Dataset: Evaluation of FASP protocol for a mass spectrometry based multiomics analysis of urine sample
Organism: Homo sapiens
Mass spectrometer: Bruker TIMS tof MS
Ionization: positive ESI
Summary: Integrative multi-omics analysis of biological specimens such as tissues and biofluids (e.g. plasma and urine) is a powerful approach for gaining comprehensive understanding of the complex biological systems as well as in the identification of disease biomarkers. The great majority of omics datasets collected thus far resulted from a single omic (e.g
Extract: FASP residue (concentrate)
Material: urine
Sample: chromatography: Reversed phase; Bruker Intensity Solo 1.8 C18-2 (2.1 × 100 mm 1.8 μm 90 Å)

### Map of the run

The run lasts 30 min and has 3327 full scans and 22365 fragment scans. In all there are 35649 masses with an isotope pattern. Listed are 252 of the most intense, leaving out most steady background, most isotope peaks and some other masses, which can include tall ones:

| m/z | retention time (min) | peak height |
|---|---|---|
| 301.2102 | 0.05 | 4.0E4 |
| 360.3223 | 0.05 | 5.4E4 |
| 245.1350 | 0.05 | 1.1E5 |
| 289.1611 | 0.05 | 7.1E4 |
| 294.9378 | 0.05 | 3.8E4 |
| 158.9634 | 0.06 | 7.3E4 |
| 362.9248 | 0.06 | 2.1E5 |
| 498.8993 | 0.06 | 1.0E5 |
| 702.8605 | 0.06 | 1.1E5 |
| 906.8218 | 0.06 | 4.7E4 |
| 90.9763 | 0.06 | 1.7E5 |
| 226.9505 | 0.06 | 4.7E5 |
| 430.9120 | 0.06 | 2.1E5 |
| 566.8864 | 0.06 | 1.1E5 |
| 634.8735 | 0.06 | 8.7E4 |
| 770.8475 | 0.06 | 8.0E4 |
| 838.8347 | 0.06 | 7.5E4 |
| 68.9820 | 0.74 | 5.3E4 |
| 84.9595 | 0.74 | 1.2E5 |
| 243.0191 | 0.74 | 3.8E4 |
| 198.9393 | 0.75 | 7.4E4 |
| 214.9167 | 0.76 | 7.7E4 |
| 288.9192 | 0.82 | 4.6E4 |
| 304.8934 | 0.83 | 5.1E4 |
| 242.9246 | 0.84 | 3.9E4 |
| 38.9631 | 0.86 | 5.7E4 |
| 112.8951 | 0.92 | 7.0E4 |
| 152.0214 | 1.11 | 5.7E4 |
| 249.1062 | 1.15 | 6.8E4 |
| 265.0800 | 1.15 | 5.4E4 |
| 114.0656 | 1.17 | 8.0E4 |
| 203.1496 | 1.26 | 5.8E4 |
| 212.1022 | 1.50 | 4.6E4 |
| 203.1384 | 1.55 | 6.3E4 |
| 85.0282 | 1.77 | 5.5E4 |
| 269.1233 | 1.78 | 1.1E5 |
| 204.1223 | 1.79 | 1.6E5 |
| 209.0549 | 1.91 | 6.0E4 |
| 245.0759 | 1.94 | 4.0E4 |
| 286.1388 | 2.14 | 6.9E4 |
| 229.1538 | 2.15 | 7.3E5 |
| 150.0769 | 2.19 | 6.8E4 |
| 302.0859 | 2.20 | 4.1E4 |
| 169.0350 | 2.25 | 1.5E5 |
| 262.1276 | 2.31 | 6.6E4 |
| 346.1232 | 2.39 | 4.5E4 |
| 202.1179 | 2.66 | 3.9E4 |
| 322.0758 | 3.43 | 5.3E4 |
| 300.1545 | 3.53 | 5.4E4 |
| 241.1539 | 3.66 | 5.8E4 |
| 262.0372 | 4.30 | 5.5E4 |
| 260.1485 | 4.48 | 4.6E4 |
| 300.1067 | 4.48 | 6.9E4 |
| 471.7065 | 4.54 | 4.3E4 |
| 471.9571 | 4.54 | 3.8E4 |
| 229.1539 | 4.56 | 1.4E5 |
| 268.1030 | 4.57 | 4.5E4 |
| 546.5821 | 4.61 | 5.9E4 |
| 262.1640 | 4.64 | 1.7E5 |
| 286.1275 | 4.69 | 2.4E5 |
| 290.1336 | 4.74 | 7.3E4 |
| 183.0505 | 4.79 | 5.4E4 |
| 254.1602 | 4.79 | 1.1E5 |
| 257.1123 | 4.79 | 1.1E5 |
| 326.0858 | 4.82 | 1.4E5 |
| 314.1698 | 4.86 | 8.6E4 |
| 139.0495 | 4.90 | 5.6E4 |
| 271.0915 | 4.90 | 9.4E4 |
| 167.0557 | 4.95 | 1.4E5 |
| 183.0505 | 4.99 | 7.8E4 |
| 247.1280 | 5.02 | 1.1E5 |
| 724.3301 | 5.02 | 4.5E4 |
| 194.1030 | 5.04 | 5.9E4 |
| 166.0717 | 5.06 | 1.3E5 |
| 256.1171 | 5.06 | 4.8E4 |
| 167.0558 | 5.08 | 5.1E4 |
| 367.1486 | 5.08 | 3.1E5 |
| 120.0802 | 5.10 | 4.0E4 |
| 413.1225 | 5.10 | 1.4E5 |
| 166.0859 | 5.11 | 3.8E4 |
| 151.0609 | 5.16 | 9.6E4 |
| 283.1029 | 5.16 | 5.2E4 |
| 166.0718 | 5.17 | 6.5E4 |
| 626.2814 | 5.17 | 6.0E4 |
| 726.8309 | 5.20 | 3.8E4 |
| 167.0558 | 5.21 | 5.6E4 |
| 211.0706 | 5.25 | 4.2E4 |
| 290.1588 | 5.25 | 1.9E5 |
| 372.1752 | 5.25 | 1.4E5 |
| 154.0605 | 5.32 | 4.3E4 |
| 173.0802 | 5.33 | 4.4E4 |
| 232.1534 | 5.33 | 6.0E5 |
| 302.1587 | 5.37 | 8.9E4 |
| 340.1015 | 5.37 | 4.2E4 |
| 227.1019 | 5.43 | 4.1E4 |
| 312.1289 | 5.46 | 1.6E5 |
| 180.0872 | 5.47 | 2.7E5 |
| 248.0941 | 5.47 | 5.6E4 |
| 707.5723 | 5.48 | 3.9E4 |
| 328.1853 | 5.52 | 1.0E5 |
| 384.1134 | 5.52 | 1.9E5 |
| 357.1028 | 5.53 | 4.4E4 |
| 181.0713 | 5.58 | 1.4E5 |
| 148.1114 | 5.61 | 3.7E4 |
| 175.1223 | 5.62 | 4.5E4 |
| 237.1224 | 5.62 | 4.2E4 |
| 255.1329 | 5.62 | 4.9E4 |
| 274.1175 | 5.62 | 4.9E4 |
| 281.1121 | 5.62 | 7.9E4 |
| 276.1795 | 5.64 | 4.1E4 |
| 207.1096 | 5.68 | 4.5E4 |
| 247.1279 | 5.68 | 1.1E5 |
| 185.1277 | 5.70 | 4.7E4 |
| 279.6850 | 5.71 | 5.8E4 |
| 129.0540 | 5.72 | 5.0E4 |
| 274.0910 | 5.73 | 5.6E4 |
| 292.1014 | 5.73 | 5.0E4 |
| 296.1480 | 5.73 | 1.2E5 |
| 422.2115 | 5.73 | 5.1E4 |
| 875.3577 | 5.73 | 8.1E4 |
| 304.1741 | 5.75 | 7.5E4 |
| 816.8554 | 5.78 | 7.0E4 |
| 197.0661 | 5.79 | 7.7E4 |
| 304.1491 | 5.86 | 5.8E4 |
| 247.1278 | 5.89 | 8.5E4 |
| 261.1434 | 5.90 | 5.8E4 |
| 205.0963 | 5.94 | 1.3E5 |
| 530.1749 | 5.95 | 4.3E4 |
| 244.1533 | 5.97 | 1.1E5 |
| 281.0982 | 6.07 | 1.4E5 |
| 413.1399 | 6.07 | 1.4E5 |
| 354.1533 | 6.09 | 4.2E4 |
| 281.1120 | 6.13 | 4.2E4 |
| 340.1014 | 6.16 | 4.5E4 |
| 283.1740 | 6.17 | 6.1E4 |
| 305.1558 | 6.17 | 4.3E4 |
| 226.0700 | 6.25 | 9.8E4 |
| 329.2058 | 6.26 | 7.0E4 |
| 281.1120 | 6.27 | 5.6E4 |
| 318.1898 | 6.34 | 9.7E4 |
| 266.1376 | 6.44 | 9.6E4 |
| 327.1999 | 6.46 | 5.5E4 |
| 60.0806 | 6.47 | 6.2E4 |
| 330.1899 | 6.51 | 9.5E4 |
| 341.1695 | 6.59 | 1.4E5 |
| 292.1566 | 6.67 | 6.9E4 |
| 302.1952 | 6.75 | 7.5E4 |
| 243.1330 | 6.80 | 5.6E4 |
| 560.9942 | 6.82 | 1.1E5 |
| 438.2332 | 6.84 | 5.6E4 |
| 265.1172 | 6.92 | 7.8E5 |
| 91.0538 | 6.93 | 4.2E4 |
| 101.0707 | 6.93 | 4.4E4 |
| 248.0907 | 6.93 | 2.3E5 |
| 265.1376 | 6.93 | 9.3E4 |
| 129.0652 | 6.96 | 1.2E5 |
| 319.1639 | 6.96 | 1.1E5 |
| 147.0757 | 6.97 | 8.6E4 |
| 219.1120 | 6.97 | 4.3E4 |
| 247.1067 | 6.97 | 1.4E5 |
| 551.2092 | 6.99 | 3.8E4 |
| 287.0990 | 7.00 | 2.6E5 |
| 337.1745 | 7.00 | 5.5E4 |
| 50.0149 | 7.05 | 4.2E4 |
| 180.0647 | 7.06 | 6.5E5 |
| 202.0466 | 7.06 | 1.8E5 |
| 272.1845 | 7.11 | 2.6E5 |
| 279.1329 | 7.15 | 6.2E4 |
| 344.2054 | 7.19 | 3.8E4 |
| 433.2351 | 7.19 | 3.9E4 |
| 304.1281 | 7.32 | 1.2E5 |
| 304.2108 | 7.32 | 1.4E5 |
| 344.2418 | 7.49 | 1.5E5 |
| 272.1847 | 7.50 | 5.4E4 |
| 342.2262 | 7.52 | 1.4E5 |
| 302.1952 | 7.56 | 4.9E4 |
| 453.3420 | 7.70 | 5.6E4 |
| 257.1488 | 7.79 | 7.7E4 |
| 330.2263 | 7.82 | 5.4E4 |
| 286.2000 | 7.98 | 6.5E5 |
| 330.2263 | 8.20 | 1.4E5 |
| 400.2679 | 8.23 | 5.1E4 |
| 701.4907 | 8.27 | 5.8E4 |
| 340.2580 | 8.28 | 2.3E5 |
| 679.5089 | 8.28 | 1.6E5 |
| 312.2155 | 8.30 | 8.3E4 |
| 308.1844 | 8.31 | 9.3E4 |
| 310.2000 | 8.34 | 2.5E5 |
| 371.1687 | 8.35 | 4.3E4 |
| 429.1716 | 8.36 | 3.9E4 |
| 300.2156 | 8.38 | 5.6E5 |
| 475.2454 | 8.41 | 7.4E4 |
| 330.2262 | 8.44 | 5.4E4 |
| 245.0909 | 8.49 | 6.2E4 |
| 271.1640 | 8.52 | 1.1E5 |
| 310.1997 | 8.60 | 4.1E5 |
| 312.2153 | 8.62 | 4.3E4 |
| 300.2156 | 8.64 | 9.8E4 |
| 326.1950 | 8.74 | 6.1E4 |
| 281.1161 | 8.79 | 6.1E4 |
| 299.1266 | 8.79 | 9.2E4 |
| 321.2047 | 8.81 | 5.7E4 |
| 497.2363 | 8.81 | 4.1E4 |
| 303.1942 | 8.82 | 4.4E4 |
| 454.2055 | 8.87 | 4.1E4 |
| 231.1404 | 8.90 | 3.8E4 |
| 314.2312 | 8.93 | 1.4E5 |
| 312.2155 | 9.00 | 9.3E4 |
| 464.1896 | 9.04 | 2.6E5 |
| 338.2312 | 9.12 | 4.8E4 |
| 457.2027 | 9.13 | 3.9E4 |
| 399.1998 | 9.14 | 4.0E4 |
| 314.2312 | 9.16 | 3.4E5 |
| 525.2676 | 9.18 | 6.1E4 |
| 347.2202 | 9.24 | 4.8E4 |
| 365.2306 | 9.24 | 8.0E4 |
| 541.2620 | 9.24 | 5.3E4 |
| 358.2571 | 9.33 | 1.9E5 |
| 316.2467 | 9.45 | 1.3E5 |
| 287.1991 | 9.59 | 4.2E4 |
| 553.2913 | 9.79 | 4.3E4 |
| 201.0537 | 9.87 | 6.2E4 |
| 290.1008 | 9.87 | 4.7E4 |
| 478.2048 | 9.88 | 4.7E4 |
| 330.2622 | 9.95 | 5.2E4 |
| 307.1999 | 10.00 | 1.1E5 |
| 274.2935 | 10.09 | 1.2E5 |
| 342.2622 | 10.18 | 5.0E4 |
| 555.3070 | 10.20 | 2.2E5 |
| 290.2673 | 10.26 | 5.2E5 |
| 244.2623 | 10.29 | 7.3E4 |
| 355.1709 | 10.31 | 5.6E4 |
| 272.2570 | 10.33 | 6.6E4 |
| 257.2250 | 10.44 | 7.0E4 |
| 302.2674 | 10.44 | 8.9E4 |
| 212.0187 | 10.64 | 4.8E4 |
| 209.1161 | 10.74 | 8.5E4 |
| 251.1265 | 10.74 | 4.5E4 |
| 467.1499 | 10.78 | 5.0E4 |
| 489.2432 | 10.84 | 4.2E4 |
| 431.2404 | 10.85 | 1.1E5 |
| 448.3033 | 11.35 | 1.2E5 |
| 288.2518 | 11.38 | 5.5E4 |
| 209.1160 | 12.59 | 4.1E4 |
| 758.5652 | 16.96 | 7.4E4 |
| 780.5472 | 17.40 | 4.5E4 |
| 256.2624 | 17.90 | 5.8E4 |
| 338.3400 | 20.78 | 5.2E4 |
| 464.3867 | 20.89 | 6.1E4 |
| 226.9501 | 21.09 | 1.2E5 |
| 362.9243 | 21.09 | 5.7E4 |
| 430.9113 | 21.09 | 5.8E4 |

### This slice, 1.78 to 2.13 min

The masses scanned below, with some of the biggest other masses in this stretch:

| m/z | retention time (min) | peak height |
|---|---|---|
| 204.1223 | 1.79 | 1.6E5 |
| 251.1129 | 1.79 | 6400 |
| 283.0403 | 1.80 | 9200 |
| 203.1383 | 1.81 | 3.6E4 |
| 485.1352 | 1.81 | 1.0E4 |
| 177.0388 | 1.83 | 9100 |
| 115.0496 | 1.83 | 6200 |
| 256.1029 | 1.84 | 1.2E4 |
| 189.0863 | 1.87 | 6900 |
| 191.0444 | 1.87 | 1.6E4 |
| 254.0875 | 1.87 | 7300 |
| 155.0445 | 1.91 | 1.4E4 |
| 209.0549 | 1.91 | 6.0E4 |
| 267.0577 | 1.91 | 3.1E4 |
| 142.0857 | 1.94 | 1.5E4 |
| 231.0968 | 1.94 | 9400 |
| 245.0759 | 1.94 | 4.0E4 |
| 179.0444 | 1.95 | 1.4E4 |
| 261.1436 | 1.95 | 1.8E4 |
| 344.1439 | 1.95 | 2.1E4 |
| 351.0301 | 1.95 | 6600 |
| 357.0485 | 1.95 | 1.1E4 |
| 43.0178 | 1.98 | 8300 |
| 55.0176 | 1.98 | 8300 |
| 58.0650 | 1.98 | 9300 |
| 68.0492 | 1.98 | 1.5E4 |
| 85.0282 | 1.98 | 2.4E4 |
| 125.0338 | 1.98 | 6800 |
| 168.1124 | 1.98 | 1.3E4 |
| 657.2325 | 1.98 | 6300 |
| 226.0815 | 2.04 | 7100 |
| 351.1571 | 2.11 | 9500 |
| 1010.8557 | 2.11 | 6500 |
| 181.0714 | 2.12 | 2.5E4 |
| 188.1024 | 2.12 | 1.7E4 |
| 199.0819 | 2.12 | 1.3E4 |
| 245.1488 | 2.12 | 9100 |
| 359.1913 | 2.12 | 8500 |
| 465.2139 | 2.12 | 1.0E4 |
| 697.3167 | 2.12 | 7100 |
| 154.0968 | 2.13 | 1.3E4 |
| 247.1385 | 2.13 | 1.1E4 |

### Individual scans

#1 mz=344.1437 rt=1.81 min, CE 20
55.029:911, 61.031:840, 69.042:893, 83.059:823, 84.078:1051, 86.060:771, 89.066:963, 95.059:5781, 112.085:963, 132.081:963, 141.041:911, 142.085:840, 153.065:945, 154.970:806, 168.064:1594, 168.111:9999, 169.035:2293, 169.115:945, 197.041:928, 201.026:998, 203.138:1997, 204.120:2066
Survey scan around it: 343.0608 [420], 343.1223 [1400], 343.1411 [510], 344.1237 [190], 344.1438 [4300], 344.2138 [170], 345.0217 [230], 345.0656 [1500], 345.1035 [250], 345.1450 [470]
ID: Neutral losses: C6H8O6 to 168.111. Small ions: 153.065 C7H9N2O2+, 86.060 C4H8NO+, 83.059 C4H7N2+, 55.029 C2H3N2+.

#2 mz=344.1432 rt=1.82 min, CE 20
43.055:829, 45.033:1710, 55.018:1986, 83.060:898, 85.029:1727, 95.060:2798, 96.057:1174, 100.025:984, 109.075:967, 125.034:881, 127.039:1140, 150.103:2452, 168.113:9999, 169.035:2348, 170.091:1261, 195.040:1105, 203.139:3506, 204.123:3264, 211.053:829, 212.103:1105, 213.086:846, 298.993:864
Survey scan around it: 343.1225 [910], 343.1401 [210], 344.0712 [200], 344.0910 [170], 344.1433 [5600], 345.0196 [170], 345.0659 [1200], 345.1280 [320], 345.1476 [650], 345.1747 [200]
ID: Small ions: 170.091 C7H12N3O2+, 127.039 C6H7O3+, 125.034 C5H5N2O2+, 109.075 C6H9N2+, 95.060 C5H7N2+, 83.060 C4H7N2+, 55.018 C3H3O+, 45.033 C2H5O+. Formula candidates: C14H22N3O7+ 0.26.

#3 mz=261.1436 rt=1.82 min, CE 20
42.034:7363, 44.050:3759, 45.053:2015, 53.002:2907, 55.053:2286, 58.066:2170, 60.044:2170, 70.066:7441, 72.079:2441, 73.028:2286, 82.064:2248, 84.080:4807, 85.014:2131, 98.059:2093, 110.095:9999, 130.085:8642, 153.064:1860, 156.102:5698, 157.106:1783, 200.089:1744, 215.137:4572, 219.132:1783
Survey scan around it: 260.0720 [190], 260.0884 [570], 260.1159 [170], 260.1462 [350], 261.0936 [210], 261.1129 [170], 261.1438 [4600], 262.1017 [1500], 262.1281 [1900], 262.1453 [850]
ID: Composition C11H21N2O5+; not identified further. A better scan would help confirm this.

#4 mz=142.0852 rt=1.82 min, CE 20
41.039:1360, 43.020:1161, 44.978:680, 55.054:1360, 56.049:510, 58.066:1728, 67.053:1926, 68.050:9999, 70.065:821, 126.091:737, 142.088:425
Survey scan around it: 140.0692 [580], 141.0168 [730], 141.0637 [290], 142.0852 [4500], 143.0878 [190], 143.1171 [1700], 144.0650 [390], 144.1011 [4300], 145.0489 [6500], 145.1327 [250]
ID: C7H12NO2+; most likely C7H11NO2 as [M+H]+. No structure assigned. Class: Carboxylic acids and derivatives.
Peak assignments:
  41.039: C3H5+ (C4H7NO2 lost)
  55.054: C4H7+ (C3H5NO2 lost)
  56.049: C3H6N+ (C4H6O2 lost)
  58.066: C3H8N+ (C4H4O2 lost)
  68.050: C4H6N+ (C3H6O2 lost)
  70.065: C4H8N+ (C3H4O2 lost)

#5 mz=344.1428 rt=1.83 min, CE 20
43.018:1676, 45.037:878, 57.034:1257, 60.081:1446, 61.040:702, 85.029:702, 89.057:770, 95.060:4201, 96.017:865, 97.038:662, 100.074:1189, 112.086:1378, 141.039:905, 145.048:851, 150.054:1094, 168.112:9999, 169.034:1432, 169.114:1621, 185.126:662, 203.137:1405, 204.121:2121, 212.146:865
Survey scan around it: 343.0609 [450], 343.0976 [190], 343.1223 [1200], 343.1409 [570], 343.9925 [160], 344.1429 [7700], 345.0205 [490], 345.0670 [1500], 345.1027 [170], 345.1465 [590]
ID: Neutral losses: C6H8O6 to 168.112. Small ions: 168.112 C8H14N3O+, 95.060 C5H7N2+, 60.081 C3H10N+, 57.034 C3H5O+, 43.018 C2H3O+.

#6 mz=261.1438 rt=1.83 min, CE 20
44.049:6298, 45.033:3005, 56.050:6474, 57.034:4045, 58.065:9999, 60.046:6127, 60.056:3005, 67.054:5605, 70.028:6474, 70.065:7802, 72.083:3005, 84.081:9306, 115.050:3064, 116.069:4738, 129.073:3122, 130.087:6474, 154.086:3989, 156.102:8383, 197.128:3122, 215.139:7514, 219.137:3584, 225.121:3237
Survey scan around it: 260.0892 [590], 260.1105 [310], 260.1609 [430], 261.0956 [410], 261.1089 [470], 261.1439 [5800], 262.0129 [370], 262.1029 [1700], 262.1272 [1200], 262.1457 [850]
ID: Best ion formula, uncertain: C11H21N2O5+.
Peak assignments:
  44.049: C2H6N+
  45.033: C2H5O+
  56.050: C3H6N+
  57.034: C3H5O+
  58.065: C3H8N+
  67.054: C5H7+ (C6H14N2O5 lost)
  70.028: C3H4NO+ (C8H17NO4 lost)
  70.065: C4H8N+ (C7H13NO5 lost)
  84.081: C5H10N+ (C6H11NO5 lost)
  115.050: C4H7N2O2+ (C7H14O3 lost)
  130.087: C6H12NO2+ (C5H9NO3 lost)
  154.086: C8H12NO2+ (C3H9NO3 lost)
  156.102: C8H14NO2+ (C3H7NO3 lost)
  197.128: C10H17N2O2+ (CH2O2 + H2O lost)

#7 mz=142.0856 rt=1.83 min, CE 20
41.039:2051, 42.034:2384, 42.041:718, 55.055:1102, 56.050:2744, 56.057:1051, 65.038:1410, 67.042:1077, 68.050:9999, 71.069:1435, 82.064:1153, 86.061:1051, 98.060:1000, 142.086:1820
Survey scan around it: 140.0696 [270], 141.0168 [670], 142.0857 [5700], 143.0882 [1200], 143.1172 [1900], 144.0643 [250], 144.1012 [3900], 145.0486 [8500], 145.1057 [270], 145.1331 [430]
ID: Neutral losses: C2H4O2 to 82.064. Small ions: 98.060 C5H8NO+, 82.064 C5H8N+, 56.050 C3H6N+, 42.034 C2H4N+.

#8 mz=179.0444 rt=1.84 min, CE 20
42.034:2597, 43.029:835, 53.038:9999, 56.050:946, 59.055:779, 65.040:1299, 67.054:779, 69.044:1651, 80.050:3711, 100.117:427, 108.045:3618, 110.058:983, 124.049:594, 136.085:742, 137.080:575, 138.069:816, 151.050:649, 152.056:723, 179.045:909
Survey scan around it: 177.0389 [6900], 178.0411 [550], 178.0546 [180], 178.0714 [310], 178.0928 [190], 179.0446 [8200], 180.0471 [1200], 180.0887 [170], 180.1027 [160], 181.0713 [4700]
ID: Best ion formula, uncertain: C8H7N2O3+. A better scan would help confirm this.
Peak assignments:
  42.034: C2H4N+ (C6H3NO3 lost)
  53.038: C4H5+ (C4H2N2O3 lost)
  67.054: C5H7+ (C3N2O3 lost)
  151.050: C7H7N2O2+ (CO lost)
  179.045: C8H7N2O3+ (precursor)

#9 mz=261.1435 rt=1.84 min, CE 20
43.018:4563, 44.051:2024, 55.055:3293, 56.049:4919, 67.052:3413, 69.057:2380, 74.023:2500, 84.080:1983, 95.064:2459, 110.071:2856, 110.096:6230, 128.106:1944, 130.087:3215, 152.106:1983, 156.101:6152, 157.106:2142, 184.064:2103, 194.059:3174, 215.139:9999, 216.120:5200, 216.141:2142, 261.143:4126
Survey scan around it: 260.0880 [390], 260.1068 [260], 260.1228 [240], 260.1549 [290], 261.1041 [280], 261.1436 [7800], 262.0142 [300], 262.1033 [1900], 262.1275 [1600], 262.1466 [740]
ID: Composition C11H21N2O5+; not identified further. Class: Carboxylic acids and derivatives.
Peak assignments:
  43.018: C2H3O+
  55.055: C4H7+
  56.049: C3H6N+
  74.023: C2H4NO2+ (C9H17NO3 lost)
  84.080: C5H10N+ (C6H11NO5 lost)
  110.096: C7H12N+ (C4H9NO5 lost)
  128.106: C7H14NO+ (C4H7NO4 lost)
  130.087: C6H12NO2+ (C5H9NO3 lost)
  152.106: C9H14NO+ (C2H7NO4 lost)
  156.101: C8H14NO2+ (C3H7NO3 lost)
  215.139: C10H19N2O3+ (CH2O2 lost)
  261.143: C11H21N2O5+ (precursor)

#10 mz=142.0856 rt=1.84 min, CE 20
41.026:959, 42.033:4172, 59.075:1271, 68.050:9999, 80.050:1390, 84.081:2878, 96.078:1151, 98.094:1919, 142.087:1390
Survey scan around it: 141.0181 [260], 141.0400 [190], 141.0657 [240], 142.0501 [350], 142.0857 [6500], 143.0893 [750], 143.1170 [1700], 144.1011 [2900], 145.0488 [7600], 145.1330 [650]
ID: C7H12NO2+; most likely C7H11NO2 as [M+H]+. No structure assigned.
Peak assignments:
  42.033: C2H4N+ (C5H8O2 lost)
  68.050: C4H6N+ (C3H6O2 lost)
  84.081: C5H10N+ (C2H2O2 lost)
  142.087: C7H12NO2+ (precursor)

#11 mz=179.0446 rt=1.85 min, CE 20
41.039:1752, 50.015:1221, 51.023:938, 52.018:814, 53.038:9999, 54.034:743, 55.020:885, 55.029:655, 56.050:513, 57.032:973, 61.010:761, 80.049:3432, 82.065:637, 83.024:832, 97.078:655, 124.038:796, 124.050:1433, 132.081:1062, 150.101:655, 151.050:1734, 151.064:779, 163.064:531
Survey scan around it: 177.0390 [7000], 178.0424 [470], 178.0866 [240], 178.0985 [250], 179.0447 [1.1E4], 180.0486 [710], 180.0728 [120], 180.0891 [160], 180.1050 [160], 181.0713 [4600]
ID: C8H7N2O3+; most likely C8H6N2O3 as [M+H]+. No structure assigned. A better scan would help confirm this.
Chance of each structure for C8H6N2O3 [M+H]+:
  5-(2-furanylmethylidene)imidazolidine-2,4-dione, O=C1NC(=O)C(=Cc2ccco2)N1, p=0.09
  6-methyl-5H-pyrrolo[3,4-c]pyridine-1,3,4-trione, Cc1cc2c(c(=O)[nH]1)C(=O)NC2=O, p=0.03
  other, p=0.88
Peak assignments:
  50.015: C4H2+•
  51.023: C4H3+ (C4H4N2O3 lost)
  52.018: C3H2N+ (C5H5NO3 lost)
  53.038: C4H5+ (C4H2N2O3 lost)
  54.034: C3H4N+ (C5H3NO3 lost)
  55.029: C2H3N2+ (C6H4O3 lost)
  80.049: C5H6N+ (C3HNO3 lost)
  83.024: C3H3N2O+ (C5H4O2 lost)
  124.038: C6H6NO2+ (C2HNO lost)
  151.050: C7H7N2O2+ (CO lost)

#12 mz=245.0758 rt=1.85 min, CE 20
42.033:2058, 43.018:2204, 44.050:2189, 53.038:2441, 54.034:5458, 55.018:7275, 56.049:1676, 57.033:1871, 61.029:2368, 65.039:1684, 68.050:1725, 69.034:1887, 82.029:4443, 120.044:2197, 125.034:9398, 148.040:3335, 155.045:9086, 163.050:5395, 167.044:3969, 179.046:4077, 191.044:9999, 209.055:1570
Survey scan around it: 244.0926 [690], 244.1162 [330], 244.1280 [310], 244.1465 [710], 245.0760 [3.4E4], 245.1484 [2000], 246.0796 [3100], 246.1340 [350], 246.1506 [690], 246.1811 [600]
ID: C9H13N2O6+; most likely C9H12N2O6 as [M+H]+. No structure assigned.
Chance of each structure for C9H12N2O6 [M+H]+:
  Pseudouridine, O=c1[nH]cc(C2OC(CO)C(O)C2O)c(=O)[nH]1, p=0.34
  5-(3,4,5-trihydroxyoxan-2-yl)-1H-pyrimidine-2,4-dione, O=c1[nH]cc(C2OCC(O)C(O)C2O)c(=O)[nH]1, p=0.07
  O=C1C=NC(C2OC(CO)C(O)C2O)C(=O)N1, p=0.05
  O=C1N=NC=C1C1OC(CO)C(O)C(O)C1O, p=0.04
  O=c1cc(C2OC(CO)C(O)C2O)[nH]c(=O)[nH]1, p=0.03
  other, p=0.47
Peak assignments:
  42.033: C2H4N+
  43.018: C2H3O+
  44.050: C2H6N+
  53.038: C4H5+ (C5H8N2O6 lost)
  54.034: C3H4N+ (C6H9NO6 lost)
  55.018: C3H3O+ (C6H10N2O5 lost)
  56.049: C3H6N+ (C6H7NO6 lost)
  57.033: C3H5O+ (C6H8N2O5 lost)
  61.029: C2H5O2+ (C7H8N2O4 lost)
  65.039: C5H5+ (C4H8N2O6 lost)
  68.050: C4H6N+ (C5H7NO6 lost)
  69.034: C4H5O+ (C5H8N2O5 lost)
  82.029: C4H4NO+ (C5H9NO5 lost)
  120.044: C7H6NO+ (C2H7NO5 lost)
  125.034: C5H5N2O2+ (C4H8O4 lost)
  148.040: C8H6NO2+
  155.045: C6H7N2O3+ (C3H6O3 lost)
  163.050: C8H7N2O2+
  167.044: C7H7N2O3+ (C2H6O3 lost)
  191.044: C9H7N2O3+ (3 H2O lost)
  209.055: C9H9N2O4+ (2 H2O lost)

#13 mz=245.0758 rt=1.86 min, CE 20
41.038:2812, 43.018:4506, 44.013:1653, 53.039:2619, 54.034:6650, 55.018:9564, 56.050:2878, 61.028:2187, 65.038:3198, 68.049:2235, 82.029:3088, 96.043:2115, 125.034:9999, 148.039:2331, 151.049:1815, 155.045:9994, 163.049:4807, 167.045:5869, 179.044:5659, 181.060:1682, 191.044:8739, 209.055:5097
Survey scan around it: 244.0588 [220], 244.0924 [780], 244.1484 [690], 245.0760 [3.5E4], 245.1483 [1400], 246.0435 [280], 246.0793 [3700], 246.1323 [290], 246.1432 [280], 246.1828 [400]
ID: C9H13N2O6+; most likely C9H12N2O6 as [M+H]+. No structure assigned.
Chance of each structure for C9H12N2O6 [M+H]+:
  Pseudouridine, O=c1[nH]cc(C2OC(CO)C(O)C2O)c(=O)[nH]1, p=0.35
  5-(3,4,5-trihydroxyoxan-2-yl)-1H-pyrimidine-2,4-dione, O=c1[nH]cc(C2OCC(O)C(O)C2O)c(=O)[nH]1, p=0.07
  O=C1C=NC(C2OC(CO)C(O)C2O)C(=O)N1, p=0.05
  O=C1N=NC=C1C1OC(CO)C(O)C(O)C1O, p=0.04
  O=c1cc(C2OC(CO)C(O)C2O)[nH]c(=O)[nH]1, p=0.03
  other, p=0.46
Peak assignments:
  41.038: C3H5+
  43.018: C2H3O+
  44.013: CH2NO+
  53.039: C4H5+ (C5H8N2O6 lost)
  54.034: C3H4N+ (C6H9NO6 lost)
  55.018: C3H3O+ (C6H10N2O5 lost)
  56.050: C3H6N+ (C6H7NO6 lost)
  61.028: C2H5O2+ (C7H8N2O4 lost)
  65.038: C5H5+ (C4H8N2O6 lost)
  68.049: C4H6N+ (C5H7NO6 lost)
  82.029: C4H4NO+ (C5H9NO5 lost)
  96.043: C5H6NO+ (C4H7NO5 lost)
  125.034: C5H5N2O2+ (C4H8O4 lost)
  148.039: C8H6NO2+
  151.049: C7H7N2O2+ (C2H6O4 lost)
  155.045: C6H7N2O3+ (C3H6O3 lost)
  163.049: C8H7N2O2+
  167.045: C7H7N2O3+ (C2H6O3 lost)
  179.044: C8H7N2O3+
  181.060: C8H9N2O3+ (CH2O2 + H2O lost)
  191.044: C9H7N2O3+ (3 H2O lost)
  209.055: C9H9N2O4+ (2 H2O lost)

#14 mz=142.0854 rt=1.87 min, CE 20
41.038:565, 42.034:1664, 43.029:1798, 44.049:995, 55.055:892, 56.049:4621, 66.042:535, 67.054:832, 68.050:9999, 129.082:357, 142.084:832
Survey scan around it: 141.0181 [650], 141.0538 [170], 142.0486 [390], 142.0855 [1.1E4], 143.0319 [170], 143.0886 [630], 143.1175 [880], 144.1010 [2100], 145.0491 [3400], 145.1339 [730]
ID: C7H12NO2+; most likely C7H11NO2 as [M+H]+. No structure assigned.
Peak assignments:
  41.038: C3H5+ (C4H7NO2 lost)
  42.034: C2H4N+ (C5H8O2 lost)
  44.049: C2H6N+ (C5H6O2 lost)
  56.049: C3H6N+ (C4H6O2 lost)
  67.054: C5H7+ (C2H5NO2 lost)
  68.050: C4H6N+ (C3H6O2 lost)
  142.084: C7H12NO2+ (precursor)

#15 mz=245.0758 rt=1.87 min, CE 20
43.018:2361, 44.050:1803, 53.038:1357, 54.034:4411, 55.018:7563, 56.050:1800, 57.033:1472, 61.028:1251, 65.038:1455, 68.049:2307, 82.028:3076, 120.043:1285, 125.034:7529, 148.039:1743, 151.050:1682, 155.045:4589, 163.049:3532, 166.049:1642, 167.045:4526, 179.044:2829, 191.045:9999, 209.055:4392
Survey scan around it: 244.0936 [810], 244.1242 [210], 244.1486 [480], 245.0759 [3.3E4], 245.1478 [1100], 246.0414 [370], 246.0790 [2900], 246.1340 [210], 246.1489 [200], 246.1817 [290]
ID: C9H13N2O6+; most likely C9H12N2O6 as [M+H]+. No structure assigned.
Chance of each structure for C9H12N2O6 [M+H]+:
  Pseudouridine, O=c1[nH]cc(C2OC(CO)C(O)C2O)c(=O)[nH]1, p=0.35
  5-(3,4,5-trihydroxyoxan-2-yl)-1H-pyrimidine-2,4-dione, O=c1[nH]cc(C2OCC(O)C(O)C2O)c(=O)[nH]1, p=0.07
  O=C1C=NC(C2OC(CO)C(O)C2O)C(=O)N1, p=0.05
  O=C1N=NC=C1C1OC(CO)C(O)C(O)C1O, p=0.04
  O=c1cc(C2OC(CO)C(O)C2O)[nH]c(=O)[nH]1, p=0.03
  other, p=0.46
Peak assignments:
  43.018: C2H3O+
  44.050: C2H6N+
  53.038: C4H5+ (C5H8N2O6 lost)
  54.034: C3H4N+ (C6H9NO6 lost)
  55.018: C3H3O+ (C6H10N2O5 lost)
  56.050: C3H6N+ (C6H7NO6 lost)
  57.033: C3H5O+ (C6H8N2O5 lost)
  61.028: C2H5O2+ (C7H8N2O4 lost)
  65.038: C5H5+ (C4H8N2O6 lost)
  68.049: C4H6N+ (C5H7NO6 lost)
  82.028: C4H4NO+ (C5H9NO5 lost)
  125.034: C5H5N2O2+ (C4H8O4 lost)
  148.039: C8H6NO2+
  151.050: C7H7N2O2+ (C2H6O4 lost)
  155.045: C6H7N2O3+ (C3H6O3 lost)
  163.049: C8H7N2O2+
  166.049: C8H8NO3+ (CH5NO3 lost)
  167.045: C7H7N2O3+ (C2H6O3 lost)
  179.044: C8H7N2O3+
  191.045: C9H7N2O3+ (3 H2O lost)
  209.055: C9H9N2O4+ (2 H2O lost)

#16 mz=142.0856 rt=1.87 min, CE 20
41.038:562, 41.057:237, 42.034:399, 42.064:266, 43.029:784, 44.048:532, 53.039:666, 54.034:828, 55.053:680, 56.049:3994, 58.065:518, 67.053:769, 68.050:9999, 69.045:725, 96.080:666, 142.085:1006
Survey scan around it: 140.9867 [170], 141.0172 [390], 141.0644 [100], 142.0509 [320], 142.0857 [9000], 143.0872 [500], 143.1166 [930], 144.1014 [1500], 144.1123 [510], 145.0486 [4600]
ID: C7H12NO2+; most likely C7H11NO2 as [M+H]+. No structure assigned. Class: Carboxylic acids and derivatives.
Peak assignments:
  41.038: C3H5+ (C4H7NO2 lost)
  44.048: C2H6N+ (C5H6O2 lost)
  53.039: C4H5+ (C3H7NO2 lost)
  54.034: C3H4N+ (C4H8O2 lost)
  55.053: C4H7+ (C3H5NO2 lost)
  56.049: C3H6N+ (C4H6O2 lost)
  58.065: C3H8N+ (C4H4O2 lost)
  67.053: C5H7+ (C2H5NO2 lost)
  68.050: C4H6N+ (C3H6O2 lost)
  96.080: C6H10N+ (CH2O2 lost)
  142.085: C7H12NO2+ (precursor)

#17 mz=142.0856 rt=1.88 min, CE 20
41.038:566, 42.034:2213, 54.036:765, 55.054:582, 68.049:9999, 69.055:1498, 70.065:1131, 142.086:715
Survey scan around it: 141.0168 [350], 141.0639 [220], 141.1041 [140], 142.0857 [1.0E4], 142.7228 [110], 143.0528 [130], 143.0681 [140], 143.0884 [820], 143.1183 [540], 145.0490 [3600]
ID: C7H12NO2+; most likely C7H11NO2 as [M+H]+. No structure assigned.
Peak assignments:
  41.038: C3H5+ (C4H7NO2 lost)
  42.034: C2H4N+ (C5H8O2 lost)
  55.054: C4H7+ (C3H5NO2 lost)
  68.049: C4H6N+ (C3H6O2 lost)
  70.065: C4H8N+ (C3H4O2 lost)
  142.086: C7H12NO2+ (precursor)

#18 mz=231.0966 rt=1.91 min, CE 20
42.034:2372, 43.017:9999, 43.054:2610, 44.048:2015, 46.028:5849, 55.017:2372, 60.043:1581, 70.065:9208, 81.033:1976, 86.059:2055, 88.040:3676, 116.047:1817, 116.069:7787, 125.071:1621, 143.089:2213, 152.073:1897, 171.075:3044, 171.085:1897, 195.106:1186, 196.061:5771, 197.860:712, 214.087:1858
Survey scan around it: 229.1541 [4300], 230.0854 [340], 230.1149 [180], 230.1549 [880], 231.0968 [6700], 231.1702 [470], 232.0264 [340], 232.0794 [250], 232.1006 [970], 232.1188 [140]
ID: C9H15N2O5+; most likely C9H14N2O5 as [M+H]+. No structure assigned. The call may need more than this one scan.
Chance of each structure for C9H14N2O5 [M+H]+:
  Aspartyl-proline, NC(CC(=O)O)C(=O)N1CCCC1C(=O)O, p=0.45
  other, p=0.55
Peak assignments:
  42.034: C2H4N+ (C7H11NO5 lost)
  43.017: C2H3O+ (C7H12N2O4 lost)
  43.054: C3H7+ (C6H8N2O5 lost)
  44.048: C2H6N+ (C7H9NO5 lost)
  46.028: CH4NO+ (C8H11NO4 lost)
  55.017: C3H3O+ (C6H12N2O4 lost)
  70.065: C4H8N+ (C5H7NO5 lost)
  81.033: C5H5O+ (C4H10N2O4 lost)
  86.059: C4H8NO+ (C5H7NO4 lost)
  125.071: C6H9N2O+ (C3H6O4 lost)
  171.075: C7H11N2O3+ (C2H4O2 lost)

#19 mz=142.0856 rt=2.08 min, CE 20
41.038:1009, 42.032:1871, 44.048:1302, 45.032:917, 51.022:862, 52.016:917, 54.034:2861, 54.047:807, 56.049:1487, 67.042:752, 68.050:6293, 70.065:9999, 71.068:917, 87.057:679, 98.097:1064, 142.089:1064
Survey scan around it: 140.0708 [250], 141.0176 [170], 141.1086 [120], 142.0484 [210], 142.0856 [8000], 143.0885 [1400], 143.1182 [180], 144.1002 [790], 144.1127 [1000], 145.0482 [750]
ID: Composition C7H12NO2+; not identified further. May be an in-source fragment.
Peak assignments:
  41.038: C3H5+ (C4H7NO2 lost)
  44.048: C2H6N+ (C5H6O2 lost)
  45.032: C2H5O+ (C5H7NO lost)
  51.022: C4H3+ (C3H9NO2 lost)
  54.034: C3H4N+ (C4H8O2 lost)
  56.049: C3H6N+ (C4H6O2 lost)
  68.050: C4H6N+ (C3H6O2 lost)
  70.065: C4H8N+ (C3H4O2 lost)

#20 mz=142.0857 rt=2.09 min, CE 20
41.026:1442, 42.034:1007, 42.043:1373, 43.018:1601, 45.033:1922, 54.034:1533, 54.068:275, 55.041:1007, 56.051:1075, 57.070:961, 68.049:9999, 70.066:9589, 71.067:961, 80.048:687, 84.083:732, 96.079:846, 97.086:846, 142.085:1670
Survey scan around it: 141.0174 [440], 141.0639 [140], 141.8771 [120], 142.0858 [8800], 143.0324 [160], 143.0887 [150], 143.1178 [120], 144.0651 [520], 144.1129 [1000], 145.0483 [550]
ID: C7H12NO2+; most likely C7H11NO2 as [M+H]+. No structure assigned. A better scan would help confirm this.
Peak assignments:
  42.034: C2H4N+ (C5H8O2 lost)
  43.018: C2H3O+ (C5H9NO lost)
  45.033: C2H5O+ (C5H7NO lost)
  54.034: C3H4N+ (C4H8O2 lost)
  57.070: C4H9+ (C3H3NO2 lost)
  68.049: C4H6N+ (C3H6O2 lost)
  70.066: C4H8N+ (C3H4O2 lost)
  96.079: C6H10N+ (CH2O2 lost)
  142.085: C7H12NO2+ (precursor)

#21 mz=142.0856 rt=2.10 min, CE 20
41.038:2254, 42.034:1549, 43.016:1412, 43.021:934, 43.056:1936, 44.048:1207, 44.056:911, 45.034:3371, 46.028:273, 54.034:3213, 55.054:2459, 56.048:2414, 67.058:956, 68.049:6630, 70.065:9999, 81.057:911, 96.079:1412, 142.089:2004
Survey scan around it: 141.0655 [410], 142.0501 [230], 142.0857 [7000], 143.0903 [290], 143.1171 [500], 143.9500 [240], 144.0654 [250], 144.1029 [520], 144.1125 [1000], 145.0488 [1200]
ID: Composition C7H12NO2+; not identified further. May be an in-source fragment.
Peak assignments:
  41.038: C3H5+ (C4H7NO2 lost)
  42.034: C2H4N+ (C5H8O2 lost)
  45.034: C2H5O+ (C5H7NO lost)
  54.034: C3H4N+ (C4H8O2 lost)
  55.054: C4H7+ (C3H5NO2 lost)
  56.048: C3H6N+ (C4H6O2 lost)
  68.049: C4H6N+ (C3H6O2 lost)
  70.065: C4H8N+ (C3H4O2 lost)

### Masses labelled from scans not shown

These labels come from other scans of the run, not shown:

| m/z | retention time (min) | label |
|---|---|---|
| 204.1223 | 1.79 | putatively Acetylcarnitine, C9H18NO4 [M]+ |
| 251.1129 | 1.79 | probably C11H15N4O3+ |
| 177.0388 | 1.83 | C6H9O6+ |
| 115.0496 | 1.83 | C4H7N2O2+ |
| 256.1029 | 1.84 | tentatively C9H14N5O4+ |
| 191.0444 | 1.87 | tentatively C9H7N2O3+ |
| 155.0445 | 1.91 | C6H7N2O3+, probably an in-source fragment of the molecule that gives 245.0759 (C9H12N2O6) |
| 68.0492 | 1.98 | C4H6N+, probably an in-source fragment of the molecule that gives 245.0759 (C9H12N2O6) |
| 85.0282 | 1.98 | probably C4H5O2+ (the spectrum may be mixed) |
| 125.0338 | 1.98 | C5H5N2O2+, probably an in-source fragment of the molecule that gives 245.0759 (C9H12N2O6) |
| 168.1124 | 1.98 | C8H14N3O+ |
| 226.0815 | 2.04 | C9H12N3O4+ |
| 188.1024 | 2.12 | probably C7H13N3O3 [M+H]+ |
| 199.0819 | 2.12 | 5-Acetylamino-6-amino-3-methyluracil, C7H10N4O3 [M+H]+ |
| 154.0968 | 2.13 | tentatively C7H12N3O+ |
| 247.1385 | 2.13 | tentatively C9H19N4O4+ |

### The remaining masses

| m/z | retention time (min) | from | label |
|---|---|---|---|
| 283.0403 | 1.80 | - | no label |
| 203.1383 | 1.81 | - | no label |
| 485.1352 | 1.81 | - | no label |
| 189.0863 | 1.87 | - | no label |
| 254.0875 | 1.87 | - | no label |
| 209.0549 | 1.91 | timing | probably [M+H-2H2O]+ of the molecule that gives 245.0759 (C9H12N2O6) |
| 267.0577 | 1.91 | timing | probably [M+Na]+ of the molecule that gives 245.0759 (C9H12N2O6) |
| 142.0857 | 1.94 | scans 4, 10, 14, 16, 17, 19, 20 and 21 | probably C7H11NO2 [M+H]+ |
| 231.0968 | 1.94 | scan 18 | probably C9H14N2O5 [M+H]+ |
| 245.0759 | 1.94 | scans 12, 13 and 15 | probably C9H12N2O6 [M+H]+ |
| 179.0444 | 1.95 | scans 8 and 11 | probably C8H6N2O3 [M+H]+ |
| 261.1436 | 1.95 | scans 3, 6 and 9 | probably C11H21N2O5+ |
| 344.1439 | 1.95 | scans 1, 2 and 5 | no label |
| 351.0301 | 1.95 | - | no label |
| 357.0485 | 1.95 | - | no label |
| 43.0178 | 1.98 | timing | probably an in-source fragment of the molecule that gives 245.0759 (C9H12N2O6) |
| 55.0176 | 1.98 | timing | probably an in-source fragment of the molecule that gives 245.0759 (C9H12N2O6) |
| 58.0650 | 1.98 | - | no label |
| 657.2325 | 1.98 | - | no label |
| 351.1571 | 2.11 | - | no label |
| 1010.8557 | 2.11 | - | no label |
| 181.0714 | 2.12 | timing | probably [M+H-H2O]+ of the molecule that gives 199.0819 (5-Acetylamino-6-amino-3-methyluracil) |
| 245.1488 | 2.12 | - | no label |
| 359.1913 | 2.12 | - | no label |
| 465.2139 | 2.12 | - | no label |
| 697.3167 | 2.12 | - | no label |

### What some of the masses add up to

- At 1.94 min, 8 masses probably come from one molecule, C9H12N2O6: 245.0759 [M+H]+, 267.0577 [M+Na]+, 209.0549 [M+H-2H2O]+, 43.0178 fragment, 55.0176 fragment, 68.0492 fragment, 125.0338 fragment and 155.0445 fragment.
- At 2.12 min, 2 masses probably come from one molecule, 5-Acetylamino-6-amino-3-methyluracil (C7H10N4O3): 199.0819 [M+H]+ and 181.0714 [M+H-H2O]+.